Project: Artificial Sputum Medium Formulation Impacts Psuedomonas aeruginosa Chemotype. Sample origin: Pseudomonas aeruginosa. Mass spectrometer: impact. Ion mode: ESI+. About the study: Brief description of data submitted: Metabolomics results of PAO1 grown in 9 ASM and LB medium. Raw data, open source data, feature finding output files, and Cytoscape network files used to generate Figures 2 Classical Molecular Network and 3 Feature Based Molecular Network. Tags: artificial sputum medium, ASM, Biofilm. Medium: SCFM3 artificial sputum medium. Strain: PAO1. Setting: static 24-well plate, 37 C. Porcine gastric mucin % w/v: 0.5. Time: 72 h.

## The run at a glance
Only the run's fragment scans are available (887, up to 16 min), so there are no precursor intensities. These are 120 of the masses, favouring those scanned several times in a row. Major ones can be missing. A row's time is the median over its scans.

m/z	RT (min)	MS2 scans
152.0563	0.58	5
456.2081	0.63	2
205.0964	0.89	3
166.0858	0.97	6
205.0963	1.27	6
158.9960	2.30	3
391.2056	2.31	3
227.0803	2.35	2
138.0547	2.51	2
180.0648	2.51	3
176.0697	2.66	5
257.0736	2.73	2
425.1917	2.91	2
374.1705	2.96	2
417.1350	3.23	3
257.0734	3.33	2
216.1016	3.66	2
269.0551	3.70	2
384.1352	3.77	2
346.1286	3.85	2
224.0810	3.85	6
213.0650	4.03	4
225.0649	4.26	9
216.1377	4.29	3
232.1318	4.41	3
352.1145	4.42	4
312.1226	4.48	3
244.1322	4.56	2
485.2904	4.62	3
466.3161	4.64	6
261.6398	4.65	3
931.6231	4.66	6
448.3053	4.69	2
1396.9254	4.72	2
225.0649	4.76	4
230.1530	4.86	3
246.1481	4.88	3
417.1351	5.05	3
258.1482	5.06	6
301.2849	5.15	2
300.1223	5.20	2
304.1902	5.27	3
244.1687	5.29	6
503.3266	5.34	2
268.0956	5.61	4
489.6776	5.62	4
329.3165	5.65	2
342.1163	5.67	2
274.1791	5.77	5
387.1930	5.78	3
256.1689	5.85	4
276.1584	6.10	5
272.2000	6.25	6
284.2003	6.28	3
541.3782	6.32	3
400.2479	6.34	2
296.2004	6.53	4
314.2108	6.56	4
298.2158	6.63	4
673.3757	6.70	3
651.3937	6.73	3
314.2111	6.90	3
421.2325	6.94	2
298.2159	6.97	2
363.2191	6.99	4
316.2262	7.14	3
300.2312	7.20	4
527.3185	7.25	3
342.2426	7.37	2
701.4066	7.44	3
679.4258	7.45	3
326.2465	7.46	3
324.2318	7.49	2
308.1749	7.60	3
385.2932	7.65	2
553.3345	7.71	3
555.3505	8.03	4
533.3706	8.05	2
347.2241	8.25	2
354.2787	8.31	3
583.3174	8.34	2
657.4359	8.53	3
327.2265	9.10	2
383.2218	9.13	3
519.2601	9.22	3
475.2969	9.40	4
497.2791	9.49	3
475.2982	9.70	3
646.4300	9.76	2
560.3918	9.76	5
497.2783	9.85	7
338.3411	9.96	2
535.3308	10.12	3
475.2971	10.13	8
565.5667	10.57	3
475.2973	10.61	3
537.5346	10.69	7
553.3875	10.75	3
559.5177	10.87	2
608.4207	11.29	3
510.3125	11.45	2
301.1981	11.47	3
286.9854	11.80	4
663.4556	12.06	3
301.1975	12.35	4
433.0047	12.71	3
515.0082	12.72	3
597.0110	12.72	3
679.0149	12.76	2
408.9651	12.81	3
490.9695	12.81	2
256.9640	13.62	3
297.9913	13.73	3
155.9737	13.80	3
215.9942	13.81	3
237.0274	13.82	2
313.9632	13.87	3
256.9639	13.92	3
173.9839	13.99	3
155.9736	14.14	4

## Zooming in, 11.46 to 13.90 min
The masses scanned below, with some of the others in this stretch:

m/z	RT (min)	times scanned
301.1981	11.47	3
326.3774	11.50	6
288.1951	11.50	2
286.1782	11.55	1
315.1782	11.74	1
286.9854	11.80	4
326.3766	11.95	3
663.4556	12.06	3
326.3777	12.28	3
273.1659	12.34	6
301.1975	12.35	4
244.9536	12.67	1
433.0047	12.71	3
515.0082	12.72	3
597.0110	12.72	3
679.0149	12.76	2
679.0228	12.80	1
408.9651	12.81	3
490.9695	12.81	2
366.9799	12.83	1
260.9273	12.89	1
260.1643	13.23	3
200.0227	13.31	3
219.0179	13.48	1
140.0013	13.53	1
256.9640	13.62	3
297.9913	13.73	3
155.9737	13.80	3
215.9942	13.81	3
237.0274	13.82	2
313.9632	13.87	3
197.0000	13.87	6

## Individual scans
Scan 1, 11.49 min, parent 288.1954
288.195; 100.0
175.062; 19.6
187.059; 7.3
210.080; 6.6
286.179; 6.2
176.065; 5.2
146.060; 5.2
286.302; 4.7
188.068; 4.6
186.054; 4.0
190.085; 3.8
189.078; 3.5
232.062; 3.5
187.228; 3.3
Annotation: Composition C18H26NO2+; not identified further.

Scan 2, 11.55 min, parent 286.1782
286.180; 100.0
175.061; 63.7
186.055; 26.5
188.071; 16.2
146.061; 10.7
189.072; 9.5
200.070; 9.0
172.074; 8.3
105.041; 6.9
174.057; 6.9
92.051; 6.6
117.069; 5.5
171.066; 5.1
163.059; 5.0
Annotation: Composition C18H24NO2+; not identified further. This scan alone may not settle the call. Estimated probability 0.91.
Annotated peaks:
m/z 286.180 C18H24NO2+ (precursor)
m/z 200.070 C12H10NO2+ loss of C6H14
m/z 188.071 C11H10NO2+ loss of C7H14
m/z 186.055 C11H8NO2+
m/z 175.061 C10H9NO2+•
m/z 172.074 C11H10NO+
m/z 117.069 C9H9+
Structure candidates for C18H23NO2 [M+H]+, most likely first:
1-hydroxy-2-(non-1-en-1-yl)quinolin-4-one, CCCCCCCC=Cc1cc(=O)c2ccccc2n1O, p=11%
3-(3-cyclohexylpropyl)-4-hydroxy-1H-quinolin-2-one, O=c1[nH]c2ccccc2c(O)c1CCCC1CCCCC1, p=4%
none of these, p=85%

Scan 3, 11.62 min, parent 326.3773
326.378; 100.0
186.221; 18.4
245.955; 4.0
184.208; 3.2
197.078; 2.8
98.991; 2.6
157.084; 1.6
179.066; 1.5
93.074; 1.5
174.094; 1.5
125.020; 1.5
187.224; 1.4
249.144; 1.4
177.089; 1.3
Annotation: [M]+ of C22H48N; probably Didecyl-dimethylammonium, CCCCCCCCCC[N+](C)(C)CCCCCCCCCC or a near isomer. Estimated probability 0.84. Class: Organonitrogen compounds.
Annotated peaks:
m/z 326.378 C22H48N+ (precursor)
m/z 186.221 C12H28N+
Structure candidates for C22H48N [M]+, most likely first:
Didecyl-dimethylammonium, CCCCCCCCCC[N+](C)(C)CCCCCCCCCC, p=34%
none of these, p=66%

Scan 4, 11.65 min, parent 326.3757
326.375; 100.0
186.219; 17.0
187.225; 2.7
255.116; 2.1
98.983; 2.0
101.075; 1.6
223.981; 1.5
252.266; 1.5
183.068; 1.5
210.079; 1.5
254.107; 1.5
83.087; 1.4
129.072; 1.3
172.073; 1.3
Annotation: Composition C22H48N+; not identified further. This scan alone may not settle the call.

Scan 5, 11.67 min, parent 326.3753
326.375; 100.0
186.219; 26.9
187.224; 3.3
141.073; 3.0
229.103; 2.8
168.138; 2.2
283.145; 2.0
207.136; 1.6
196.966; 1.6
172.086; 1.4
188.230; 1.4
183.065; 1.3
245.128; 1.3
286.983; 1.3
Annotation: Composition C22H48N+; not identified further. This scan alone may not settle the call.

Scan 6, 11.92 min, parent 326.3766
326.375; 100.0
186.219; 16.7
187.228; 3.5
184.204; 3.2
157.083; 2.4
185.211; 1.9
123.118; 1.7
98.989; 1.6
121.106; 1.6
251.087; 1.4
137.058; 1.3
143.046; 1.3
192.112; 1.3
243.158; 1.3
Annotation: Best ion formula, uncertain: C22H48N+.

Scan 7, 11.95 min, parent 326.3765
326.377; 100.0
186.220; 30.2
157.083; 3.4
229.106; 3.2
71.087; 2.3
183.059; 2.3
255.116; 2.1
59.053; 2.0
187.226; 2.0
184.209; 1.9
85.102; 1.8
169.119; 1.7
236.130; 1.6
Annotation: Composition C22H48N+; not identified further. Estimated probability 0.98. Class: Organonitrogen compounds. This scan alone may not settle the call.
Annotated peaks:
m/z 326.377 C22H48N+ (precursor)
m/z 186.220 C12H28N+

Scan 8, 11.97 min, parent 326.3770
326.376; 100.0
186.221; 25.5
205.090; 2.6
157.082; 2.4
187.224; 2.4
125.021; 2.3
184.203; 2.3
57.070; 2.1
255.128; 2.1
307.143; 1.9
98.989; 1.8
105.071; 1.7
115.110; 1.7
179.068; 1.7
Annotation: Tentatively Didecyl-dimethylammonium, CCCCCCCCCC[N+](C)(C)CCCCCCCCCC or a related isomer (C22H48N, [M]+). Estimated probability 0.52. Class: Organonitrogen compounds. This scan alone may not settle the call.
Annotated peaks:
m/z 326.376 C22H48N+ (precursor)
m/z 186.221 C12H28N+
m/z 57.070 C4H9+

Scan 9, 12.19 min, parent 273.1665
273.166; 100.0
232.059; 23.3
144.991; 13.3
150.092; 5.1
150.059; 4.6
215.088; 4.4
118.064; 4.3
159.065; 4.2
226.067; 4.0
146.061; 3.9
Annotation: Fragments with one fitting formula: 118.064 C8H8N+.

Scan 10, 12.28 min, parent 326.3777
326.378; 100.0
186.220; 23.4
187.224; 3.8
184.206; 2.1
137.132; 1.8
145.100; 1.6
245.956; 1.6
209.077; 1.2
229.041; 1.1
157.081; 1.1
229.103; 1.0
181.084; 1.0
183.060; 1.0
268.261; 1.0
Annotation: [M]+ of C22H48N; probably Didecyl-dimethylammonium, CCCCCCCCCC[N+](C)(C)CCCCCCCCCC or a near isomer. Estimated probability 0.82. Class: Organonitrogen compounds.
Annotated peaks:
m/z 326.378 C22H48N+ (precursor)
m/z 186.220 C12H28N+
m/z 184.206 C12H26N+
Structure candidates for C22H48N [M]+, most likely first:
Didecyl-dimethylammonium, CCCCCCCCCC[N+](C)(C)CCCCCCCCCC, p=34%
none of these, p=66%

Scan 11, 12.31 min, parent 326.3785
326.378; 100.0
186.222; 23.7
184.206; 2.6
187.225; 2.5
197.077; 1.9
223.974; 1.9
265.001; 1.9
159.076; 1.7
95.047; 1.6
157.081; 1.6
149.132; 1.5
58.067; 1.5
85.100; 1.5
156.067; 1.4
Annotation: Best ion formula, uncertain: C22H48N+.

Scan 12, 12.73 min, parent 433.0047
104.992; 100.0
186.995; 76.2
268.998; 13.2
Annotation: Likely salt cluster ion: C10H15O10Na6+. Estimated probability 0.87.

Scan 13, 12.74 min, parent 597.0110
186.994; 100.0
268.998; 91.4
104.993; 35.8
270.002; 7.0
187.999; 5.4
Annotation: Likely salt cluster ion: C14H21O14Na8+. Estimated probability 0.94.

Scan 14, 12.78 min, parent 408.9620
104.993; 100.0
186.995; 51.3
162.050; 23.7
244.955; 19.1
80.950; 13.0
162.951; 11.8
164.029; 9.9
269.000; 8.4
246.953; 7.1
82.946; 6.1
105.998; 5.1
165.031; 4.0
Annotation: Likely salt cluster ion: C8H12O8ClNa6+. Estimated probability 0.94.

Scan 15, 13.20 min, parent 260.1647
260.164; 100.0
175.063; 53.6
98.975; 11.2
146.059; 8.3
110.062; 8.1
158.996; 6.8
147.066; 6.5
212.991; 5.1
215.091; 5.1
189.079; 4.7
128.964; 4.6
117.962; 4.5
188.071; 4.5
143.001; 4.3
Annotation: Ion C16H22NO2+, likely [M+H]+ of C16H21NO2; structure open. Estimated probability 0.76.
Annotated peaks:
m/z 260.164 C16H22NO2+ (precursor)
m/z 188.071 C11H10NO2+ loss of C5H12
m/z 175.063 C10H9NO2+•
m/z 146.059 C9H8NO+
Structure candidates for C16H21NO2 [M+H]+, most likely first:
2-heptyl-3-hydroxy-4(1H)-Quinolone, CCCCCCCc1nc2ccccc2c(O)c1O, p=44%
none of these, p=56%

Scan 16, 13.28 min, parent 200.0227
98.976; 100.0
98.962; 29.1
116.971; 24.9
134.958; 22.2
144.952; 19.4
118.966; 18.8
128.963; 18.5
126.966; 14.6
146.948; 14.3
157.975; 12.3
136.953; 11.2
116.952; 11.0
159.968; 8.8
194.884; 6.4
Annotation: Likely inorganic or metal-containing ion. Estimated probability 0.80.

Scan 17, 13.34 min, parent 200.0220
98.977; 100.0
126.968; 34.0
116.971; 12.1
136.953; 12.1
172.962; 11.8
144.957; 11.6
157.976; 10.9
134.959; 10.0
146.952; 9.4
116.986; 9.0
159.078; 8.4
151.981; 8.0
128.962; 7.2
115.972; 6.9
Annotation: Likely inorganic or metal-containing ion. Estimated probability 0.80.

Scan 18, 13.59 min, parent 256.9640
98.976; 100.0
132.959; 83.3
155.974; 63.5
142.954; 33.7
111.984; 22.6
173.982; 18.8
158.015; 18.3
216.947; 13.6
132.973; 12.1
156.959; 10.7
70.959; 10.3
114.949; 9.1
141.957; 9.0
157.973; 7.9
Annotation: Likely inorganic or metal-containing ion. Estimated probability 0.80.

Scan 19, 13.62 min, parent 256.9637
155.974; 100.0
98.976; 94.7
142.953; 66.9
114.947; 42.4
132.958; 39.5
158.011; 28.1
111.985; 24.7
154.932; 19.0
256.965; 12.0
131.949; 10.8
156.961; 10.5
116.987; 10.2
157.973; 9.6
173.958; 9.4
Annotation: Likely inorganic or metal-containing ion. Estimated probability 0.80.

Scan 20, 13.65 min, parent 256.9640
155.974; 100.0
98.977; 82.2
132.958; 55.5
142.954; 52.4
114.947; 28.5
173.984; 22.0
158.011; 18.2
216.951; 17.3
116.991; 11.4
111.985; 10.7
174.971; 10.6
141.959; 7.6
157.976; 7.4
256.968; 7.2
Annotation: Likely inorganic or metal-containing ion. Estimated probability 0.80.

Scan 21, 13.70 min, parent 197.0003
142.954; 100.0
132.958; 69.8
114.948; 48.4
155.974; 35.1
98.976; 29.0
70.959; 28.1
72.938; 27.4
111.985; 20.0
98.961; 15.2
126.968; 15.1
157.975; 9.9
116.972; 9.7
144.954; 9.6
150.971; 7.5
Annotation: Likely inorganic or metal-containing ion. Estimated probability 0.80.

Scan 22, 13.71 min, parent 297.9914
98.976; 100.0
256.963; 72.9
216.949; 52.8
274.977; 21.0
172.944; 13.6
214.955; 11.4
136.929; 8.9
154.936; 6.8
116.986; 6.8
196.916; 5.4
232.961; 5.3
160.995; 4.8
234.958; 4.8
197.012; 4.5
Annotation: Likely inorganic or metal-containing ion. Estimated probability 0.80.

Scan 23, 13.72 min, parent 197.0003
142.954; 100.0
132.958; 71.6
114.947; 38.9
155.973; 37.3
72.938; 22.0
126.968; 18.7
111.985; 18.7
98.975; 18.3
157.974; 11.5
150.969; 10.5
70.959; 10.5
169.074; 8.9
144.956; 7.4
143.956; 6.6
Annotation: Likely inorganic or metal-containing ion. Estimated probability 0.80.

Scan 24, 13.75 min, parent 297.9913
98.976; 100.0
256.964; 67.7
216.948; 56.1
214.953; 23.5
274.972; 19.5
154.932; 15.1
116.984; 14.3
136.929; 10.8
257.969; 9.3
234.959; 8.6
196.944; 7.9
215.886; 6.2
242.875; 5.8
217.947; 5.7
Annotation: Likely inorganic or metal-containing ion. Estimated probability 0.80.

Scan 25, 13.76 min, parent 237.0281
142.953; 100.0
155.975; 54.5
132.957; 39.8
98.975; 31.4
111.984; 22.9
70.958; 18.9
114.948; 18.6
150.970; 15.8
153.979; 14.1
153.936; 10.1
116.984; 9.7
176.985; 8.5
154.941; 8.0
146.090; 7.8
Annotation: Likely inorganic or metal-containing ion. Estimated probability 0.80.

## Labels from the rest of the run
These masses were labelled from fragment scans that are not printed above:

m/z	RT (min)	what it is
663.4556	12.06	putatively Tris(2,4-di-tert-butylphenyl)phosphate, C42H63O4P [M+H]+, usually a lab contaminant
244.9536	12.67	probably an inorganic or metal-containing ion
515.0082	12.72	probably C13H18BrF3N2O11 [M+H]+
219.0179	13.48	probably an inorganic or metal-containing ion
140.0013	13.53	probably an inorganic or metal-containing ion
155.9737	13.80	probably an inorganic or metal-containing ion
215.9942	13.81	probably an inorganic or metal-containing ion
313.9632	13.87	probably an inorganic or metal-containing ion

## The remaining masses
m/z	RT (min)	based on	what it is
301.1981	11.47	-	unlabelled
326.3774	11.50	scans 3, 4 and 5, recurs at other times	likely Didecyl-dimethylammonium or an isomer, C22H48N [M]+, usually a lab contaminant (perhaps background, or a peak's tail)
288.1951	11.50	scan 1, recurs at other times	probably C18H26NO2+ (perhaps background, or a peak's tail)
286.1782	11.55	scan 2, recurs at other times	probably C18H24NO2+ (perhaps background, or a peak's tail)
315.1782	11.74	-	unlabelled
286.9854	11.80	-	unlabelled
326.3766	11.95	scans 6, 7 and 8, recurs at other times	tentatively Didecyl-dimethylammonium or an isomer, C22H48N [M]+, usually a lab contaminant (perhaps background, or a peak's tail)
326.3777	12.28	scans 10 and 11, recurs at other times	likely Didecyl-dimethylammonium or an isomer, C22H48N [M]+, usually a lab contaminant (perhaps background, or a peak's tail)
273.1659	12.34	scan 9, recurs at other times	unlabelled (perhaps background, or a peak's tail)
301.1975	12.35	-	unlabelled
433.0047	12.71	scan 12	probably a salt cluster ion
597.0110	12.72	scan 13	probably a salt cluster ion
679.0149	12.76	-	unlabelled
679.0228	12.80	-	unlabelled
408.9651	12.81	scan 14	probably a salt cluster ion
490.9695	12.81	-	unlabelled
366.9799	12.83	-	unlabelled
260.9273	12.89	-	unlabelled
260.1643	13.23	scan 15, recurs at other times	probably C16H21NO2 [M+H]+ (perhaps background, or a peak's tail)
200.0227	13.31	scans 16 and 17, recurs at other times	probably an inorganic or metal-containing ion (perhaps background, or a peak's tail)
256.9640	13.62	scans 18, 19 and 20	probably an inorganic or metal-containing ion
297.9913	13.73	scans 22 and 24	probably an inorganic or metal-containing ion
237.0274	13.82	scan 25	probably an inorganic or metal-containing ion
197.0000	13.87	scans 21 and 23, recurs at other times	probably an inorganic or metal-containing ion (perhaps background, or a peak's tail)